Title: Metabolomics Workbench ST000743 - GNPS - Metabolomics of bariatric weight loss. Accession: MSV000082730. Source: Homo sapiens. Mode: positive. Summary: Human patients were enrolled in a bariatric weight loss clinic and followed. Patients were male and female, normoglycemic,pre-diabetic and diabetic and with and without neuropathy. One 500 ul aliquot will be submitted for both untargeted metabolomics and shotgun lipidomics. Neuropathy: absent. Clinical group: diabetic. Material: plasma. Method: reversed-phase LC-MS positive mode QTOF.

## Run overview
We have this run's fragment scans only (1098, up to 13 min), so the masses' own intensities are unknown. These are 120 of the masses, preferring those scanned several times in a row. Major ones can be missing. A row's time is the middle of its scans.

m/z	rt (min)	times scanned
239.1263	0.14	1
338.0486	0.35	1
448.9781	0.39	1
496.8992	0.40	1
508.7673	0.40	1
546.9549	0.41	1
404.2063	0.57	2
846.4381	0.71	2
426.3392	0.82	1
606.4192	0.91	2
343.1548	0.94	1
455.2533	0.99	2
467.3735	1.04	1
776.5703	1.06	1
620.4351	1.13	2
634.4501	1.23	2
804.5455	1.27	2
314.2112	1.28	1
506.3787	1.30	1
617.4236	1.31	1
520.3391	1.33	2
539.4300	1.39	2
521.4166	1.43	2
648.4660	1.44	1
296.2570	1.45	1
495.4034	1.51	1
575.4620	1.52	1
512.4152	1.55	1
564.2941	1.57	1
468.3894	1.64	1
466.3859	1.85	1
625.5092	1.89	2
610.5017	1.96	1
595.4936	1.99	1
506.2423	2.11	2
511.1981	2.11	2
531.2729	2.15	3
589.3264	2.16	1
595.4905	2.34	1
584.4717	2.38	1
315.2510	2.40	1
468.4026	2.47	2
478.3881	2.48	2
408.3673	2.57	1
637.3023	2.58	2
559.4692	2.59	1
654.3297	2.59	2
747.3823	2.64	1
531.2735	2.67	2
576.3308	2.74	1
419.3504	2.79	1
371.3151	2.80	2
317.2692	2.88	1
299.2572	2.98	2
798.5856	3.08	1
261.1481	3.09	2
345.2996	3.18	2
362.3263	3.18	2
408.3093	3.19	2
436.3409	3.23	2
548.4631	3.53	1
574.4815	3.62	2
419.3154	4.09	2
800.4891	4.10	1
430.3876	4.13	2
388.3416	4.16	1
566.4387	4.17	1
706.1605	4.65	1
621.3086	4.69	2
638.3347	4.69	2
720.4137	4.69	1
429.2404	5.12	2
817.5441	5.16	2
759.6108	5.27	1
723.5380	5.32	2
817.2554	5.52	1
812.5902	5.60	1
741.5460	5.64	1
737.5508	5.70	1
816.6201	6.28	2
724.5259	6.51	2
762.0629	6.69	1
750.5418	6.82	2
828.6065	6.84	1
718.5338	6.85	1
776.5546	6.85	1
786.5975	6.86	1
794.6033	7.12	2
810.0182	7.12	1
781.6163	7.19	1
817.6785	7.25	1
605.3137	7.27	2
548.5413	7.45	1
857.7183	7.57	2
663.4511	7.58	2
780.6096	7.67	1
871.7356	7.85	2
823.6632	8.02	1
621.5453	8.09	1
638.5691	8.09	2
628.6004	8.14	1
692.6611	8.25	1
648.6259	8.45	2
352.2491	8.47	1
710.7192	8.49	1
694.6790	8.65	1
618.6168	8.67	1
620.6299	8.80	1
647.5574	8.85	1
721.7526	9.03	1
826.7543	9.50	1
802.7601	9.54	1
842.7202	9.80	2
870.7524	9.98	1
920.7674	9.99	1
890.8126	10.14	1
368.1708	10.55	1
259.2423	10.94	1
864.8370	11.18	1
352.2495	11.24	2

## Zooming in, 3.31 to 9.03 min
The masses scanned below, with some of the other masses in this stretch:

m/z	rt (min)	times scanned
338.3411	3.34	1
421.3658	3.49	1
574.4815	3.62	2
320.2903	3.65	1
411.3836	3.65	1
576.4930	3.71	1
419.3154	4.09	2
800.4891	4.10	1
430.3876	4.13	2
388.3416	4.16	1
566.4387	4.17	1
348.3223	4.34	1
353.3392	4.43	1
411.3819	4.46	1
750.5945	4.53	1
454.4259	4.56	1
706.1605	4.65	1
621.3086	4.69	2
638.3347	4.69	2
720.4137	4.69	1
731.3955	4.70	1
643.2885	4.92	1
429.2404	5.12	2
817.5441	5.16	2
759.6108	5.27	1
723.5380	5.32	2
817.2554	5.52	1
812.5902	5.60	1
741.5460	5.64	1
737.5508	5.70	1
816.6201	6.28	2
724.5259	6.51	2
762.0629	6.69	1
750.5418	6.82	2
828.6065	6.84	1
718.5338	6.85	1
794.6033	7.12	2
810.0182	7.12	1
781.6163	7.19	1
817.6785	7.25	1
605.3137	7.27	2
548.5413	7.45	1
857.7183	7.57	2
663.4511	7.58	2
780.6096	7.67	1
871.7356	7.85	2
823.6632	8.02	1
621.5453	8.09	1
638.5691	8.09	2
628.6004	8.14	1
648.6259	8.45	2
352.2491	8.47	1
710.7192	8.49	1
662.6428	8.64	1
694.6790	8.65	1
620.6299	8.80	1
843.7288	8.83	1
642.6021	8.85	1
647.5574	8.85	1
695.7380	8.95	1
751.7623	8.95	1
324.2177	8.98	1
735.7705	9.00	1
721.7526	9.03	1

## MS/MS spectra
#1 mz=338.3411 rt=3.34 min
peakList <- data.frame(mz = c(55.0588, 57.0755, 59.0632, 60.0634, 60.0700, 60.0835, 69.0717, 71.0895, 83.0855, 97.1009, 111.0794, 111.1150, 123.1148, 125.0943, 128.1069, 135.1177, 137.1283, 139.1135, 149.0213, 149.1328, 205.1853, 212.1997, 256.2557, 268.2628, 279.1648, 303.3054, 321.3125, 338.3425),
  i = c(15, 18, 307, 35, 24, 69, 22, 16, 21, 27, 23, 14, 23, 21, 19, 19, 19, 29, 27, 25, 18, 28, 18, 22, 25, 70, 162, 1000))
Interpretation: Ion formula C22H44NO+; adduct and structure open.

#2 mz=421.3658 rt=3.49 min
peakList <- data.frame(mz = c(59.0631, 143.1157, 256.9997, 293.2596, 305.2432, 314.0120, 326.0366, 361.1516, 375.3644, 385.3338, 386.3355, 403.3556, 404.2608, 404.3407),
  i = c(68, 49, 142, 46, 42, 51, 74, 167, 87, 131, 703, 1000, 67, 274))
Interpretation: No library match. No confident formula. Neutral losses: NH3 to 404.3407, H2O to 403.3556.

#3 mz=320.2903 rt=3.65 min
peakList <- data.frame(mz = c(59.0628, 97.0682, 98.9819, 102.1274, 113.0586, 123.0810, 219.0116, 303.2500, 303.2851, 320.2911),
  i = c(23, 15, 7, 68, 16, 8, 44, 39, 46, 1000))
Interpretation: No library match. No confident formula. Low-mass fragments fit 102.1274 C6H16N+.

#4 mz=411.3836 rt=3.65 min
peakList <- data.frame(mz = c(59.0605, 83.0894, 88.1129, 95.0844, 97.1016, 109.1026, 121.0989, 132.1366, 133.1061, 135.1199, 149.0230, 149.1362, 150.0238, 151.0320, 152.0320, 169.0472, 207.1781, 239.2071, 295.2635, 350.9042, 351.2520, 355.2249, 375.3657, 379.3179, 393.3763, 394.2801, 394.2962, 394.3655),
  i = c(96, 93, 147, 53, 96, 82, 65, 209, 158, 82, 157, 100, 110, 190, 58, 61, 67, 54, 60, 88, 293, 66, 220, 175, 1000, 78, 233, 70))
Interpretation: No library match. No confident formula. Low-mass fragments fit 97.1016 C7H13+, 88.1129 C5H14N+, 59.0605 C2H7N2+.

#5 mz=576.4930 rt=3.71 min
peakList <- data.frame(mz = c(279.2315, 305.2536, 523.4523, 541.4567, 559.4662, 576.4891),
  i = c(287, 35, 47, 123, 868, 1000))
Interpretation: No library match. Formula candidates: C31H66N3O6+, score 0.16. Neutral losses: NH3 to 559.4662, H2O + NH3 to 541.4567.

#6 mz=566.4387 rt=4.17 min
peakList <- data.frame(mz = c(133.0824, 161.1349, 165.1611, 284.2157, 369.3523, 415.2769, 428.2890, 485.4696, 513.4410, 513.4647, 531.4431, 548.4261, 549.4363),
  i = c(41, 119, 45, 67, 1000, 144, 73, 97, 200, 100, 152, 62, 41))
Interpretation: Ion formula probably C33H60NO6+. Likely class: Steroids and steroid derivatives.
Peak formulas, by exact mass:
  369.3523 C27H45+
Ranked candidates for C33H56O6 [M+NH4]+:
  cholesteryl galactoside, CC(C)CCCC(C)C1CCC2C3CC=C4CC(OC5OC(CO)C(O)C(O)C5O)CCC4(C)C3CCC12C 0.10
  CCC(C)CCC(C)C1CCC2C3CC=C4CC(OC5OC(CO)C(O)C(O)C5O)CCC4(C)C3CCC12C 0.03
  other 0.87

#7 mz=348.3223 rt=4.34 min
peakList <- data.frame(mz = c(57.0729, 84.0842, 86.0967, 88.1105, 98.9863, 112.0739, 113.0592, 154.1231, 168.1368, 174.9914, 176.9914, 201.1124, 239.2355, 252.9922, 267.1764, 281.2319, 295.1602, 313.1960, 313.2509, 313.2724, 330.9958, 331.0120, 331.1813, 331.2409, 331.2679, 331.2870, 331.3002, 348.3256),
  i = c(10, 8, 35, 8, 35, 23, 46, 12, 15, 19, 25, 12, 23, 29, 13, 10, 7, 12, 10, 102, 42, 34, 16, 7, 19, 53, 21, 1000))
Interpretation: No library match. No confident formula. Low-mass fragments fit 86.0967 C5H12N+. Often a marker: 86.0967 (leucine or isoleucine immonium); isomers are possible.

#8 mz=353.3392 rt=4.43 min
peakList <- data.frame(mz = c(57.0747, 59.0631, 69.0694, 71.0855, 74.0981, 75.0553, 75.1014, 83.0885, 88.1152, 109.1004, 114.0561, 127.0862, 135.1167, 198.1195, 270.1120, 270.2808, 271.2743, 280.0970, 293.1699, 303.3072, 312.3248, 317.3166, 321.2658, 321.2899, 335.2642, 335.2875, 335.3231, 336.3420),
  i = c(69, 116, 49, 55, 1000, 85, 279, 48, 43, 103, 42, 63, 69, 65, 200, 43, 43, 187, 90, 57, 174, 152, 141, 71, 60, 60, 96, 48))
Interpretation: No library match. No confident formula. Low-mass fragments fit 135.1167 C10H15+, 109.1004 C8H13+, 75.0553 C2H7N2O+, 71.0855 C5H11+.

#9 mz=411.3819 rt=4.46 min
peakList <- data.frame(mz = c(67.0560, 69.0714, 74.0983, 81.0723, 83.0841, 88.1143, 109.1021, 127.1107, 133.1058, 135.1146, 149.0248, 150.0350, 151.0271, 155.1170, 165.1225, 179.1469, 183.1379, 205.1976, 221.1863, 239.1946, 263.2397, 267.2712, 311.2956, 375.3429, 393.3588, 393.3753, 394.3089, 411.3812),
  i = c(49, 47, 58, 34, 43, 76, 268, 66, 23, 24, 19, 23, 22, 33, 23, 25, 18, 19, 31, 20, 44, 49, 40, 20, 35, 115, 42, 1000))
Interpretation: Ion formula probably C26H51O3+.

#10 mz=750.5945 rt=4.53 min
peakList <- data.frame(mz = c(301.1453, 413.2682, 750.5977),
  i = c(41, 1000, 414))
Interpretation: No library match. Formula candidates: C41H85NO8P+, score 0.22.

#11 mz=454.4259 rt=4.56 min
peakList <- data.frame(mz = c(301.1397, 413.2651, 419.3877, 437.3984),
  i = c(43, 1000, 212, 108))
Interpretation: C28H56NO3+; most likely C28H52O3 as [M+NH4]+. No structure assigned. Some main peaks are unassigned, so the spectrum may be mixed.

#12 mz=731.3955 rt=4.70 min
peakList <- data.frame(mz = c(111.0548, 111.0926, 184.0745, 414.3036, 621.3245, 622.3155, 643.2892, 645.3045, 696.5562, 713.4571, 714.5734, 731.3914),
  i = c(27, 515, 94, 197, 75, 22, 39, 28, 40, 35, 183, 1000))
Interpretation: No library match. No confident formula. Low-mass fragments fit 111.0926 C6H11N2+, 111.0548 C5H7N2O+.

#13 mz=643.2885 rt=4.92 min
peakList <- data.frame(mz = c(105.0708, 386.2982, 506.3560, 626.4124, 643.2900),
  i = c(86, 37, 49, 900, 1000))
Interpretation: Ion formula probably C33H50NaO7P2+. Another ion of the same compound would help confirm this.

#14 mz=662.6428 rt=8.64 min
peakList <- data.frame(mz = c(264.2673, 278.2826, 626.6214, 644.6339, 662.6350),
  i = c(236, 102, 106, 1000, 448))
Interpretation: Tentatively the lipid Cer 43:2;O2 (C43H83NO3, [M+H]+).
Peak formulas, by exact mass:
  264.2673 C18H34N+
  626.6214 C43H80NO+ (2 H2O lost)
  644.6339 C43H82NO2+ (H2O lost)

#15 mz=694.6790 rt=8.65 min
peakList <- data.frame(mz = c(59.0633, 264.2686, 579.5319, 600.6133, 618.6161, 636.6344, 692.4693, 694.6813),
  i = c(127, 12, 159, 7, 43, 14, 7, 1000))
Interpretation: Reads as inorganic or metal-containing ion.

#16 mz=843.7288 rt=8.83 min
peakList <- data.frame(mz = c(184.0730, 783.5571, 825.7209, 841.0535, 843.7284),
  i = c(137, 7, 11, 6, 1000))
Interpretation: C49H100N2O6P+; most likely C49H99N2O6P as [M+H]+. No structure assigned. Likely class: Sphingolipids.
Peak formulas, by exact mass:
  184.0730 C5H15NO4P+
  825.7209 C49H98N2O5P+ (H2O lost)
  843.7284 C49H100N2O6P+ precursor

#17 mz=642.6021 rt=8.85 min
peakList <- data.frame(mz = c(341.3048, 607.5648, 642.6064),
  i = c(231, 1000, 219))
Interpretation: Ion formula probably C39H80NO5+.
Peak formulas, by exact mass:
  341.3048 C21H41O3+
  607.5648 C39H75O4+ (H2O + NH3 lost)
  642.6064 C39H80NO5+ precursor

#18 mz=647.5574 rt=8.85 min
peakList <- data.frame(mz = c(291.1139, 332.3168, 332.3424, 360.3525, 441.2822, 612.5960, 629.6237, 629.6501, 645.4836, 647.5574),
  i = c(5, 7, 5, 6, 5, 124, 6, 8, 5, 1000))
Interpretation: Ion formula probably C39H76NaO5+.

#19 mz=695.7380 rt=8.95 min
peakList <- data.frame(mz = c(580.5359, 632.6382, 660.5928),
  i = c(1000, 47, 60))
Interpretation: Reads as inorganic or metal-containing ion.

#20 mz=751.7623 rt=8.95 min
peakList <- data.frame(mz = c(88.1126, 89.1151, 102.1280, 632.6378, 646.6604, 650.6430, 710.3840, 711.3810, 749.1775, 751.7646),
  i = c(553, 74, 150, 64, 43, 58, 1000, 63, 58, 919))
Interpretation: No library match. No confident formula. Low-mass fragments fit 102.1280 C6H16N+, 88.1126 C5H14N+.

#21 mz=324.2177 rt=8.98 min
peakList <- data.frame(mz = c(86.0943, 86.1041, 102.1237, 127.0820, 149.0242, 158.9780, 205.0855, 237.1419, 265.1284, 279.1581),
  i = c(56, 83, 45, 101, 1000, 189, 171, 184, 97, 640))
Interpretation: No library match. Formula candidates: C18H30NO4+, score 0.21.

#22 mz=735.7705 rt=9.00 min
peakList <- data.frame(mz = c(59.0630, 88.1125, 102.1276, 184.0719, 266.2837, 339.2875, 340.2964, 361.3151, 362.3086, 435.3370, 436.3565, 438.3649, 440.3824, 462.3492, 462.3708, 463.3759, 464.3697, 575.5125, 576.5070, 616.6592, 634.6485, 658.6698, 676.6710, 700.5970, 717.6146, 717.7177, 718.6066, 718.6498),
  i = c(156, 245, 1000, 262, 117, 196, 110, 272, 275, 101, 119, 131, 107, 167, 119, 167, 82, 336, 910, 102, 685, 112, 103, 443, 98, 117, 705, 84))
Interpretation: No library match. No confident formula. Low-mass fragments fit 102.1276 C6H16N+, 88.1125 C5H14N+.

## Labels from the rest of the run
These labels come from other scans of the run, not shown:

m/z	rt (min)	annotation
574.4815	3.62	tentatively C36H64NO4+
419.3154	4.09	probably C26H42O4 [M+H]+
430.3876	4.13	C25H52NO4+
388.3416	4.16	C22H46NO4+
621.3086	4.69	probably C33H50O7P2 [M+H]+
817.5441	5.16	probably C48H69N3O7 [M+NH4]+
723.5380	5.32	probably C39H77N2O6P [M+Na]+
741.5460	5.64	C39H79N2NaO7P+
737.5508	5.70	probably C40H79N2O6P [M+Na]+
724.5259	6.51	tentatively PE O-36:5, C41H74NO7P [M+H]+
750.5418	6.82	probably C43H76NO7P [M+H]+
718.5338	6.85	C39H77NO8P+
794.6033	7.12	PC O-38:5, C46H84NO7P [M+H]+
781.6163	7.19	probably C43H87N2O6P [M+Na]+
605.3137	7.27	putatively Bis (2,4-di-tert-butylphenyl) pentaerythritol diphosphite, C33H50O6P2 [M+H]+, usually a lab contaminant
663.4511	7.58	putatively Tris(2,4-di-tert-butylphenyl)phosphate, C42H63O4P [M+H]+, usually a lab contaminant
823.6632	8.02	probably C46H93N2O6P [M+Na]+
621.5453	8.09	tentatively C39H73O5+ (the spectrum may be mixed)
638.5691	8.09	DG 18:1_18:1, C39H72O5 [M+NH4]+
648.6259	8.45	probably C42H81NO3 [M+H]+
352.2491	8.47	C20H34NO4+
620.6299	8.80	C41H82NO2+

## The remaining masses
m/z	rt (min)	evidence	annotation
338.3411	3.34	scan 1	probably C22H44NO+
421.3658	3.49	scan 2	unassigned
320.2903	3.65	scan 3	unassigned
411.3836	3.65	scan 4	unassigned
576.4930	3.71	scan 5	unassigned
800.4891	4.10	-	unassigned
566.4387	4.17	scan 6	tentatively C33H60NO6+
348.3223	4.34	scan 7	unassigned
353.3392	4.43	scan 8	unassigned
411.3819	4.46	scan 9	tentatively C26H51O3+
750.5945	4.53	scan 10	unassigned
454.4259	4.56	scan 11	probably C28H52O3 [M+NH4]+ (the spectrum may be mixed)
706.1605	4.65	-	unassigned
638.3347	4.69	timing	probably [M+NH4]+ of the molecule that gives 621.3086 (C33H50O7P2)
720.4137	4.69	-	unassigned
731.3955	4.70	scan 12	unassigned
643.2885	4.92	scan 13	tentatively C33H50NaO7P2+
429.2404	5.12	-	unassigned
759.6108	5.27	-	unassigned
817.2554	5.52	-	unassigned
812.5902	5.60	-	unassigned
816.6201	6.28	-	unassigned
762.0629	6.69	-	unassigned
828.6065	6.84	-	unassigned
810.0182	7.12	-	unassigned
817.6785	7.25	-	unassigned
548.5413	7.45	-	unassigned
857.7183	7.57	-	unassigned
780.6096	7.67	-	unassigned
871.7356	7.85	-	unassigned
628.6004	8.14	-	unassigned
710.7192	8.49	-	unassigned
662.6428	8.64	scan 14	tentatively Cer 43:2;O2, C43H83NO3 [M+H]+
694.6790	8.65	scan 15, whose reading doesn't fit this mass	unassigned
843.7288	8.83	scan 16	probably C49H99N2O6P [M+H]+
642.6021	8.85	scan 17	tentatively C39H80NO5+
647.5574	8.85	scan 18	tentatively C39H76NaO5+
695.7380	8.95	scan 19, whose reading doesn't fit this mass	unassigned
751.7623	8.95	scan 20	unassigned
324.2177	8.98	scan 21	unassigned
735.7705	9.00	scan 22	unassigned
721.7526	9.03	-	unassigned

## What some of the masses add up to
- At 4.69 min, 2 masses probably come from one molecule, C33H50O7P2: 621.3086 [M+H]+ and 638.3347 [M+NH4]+.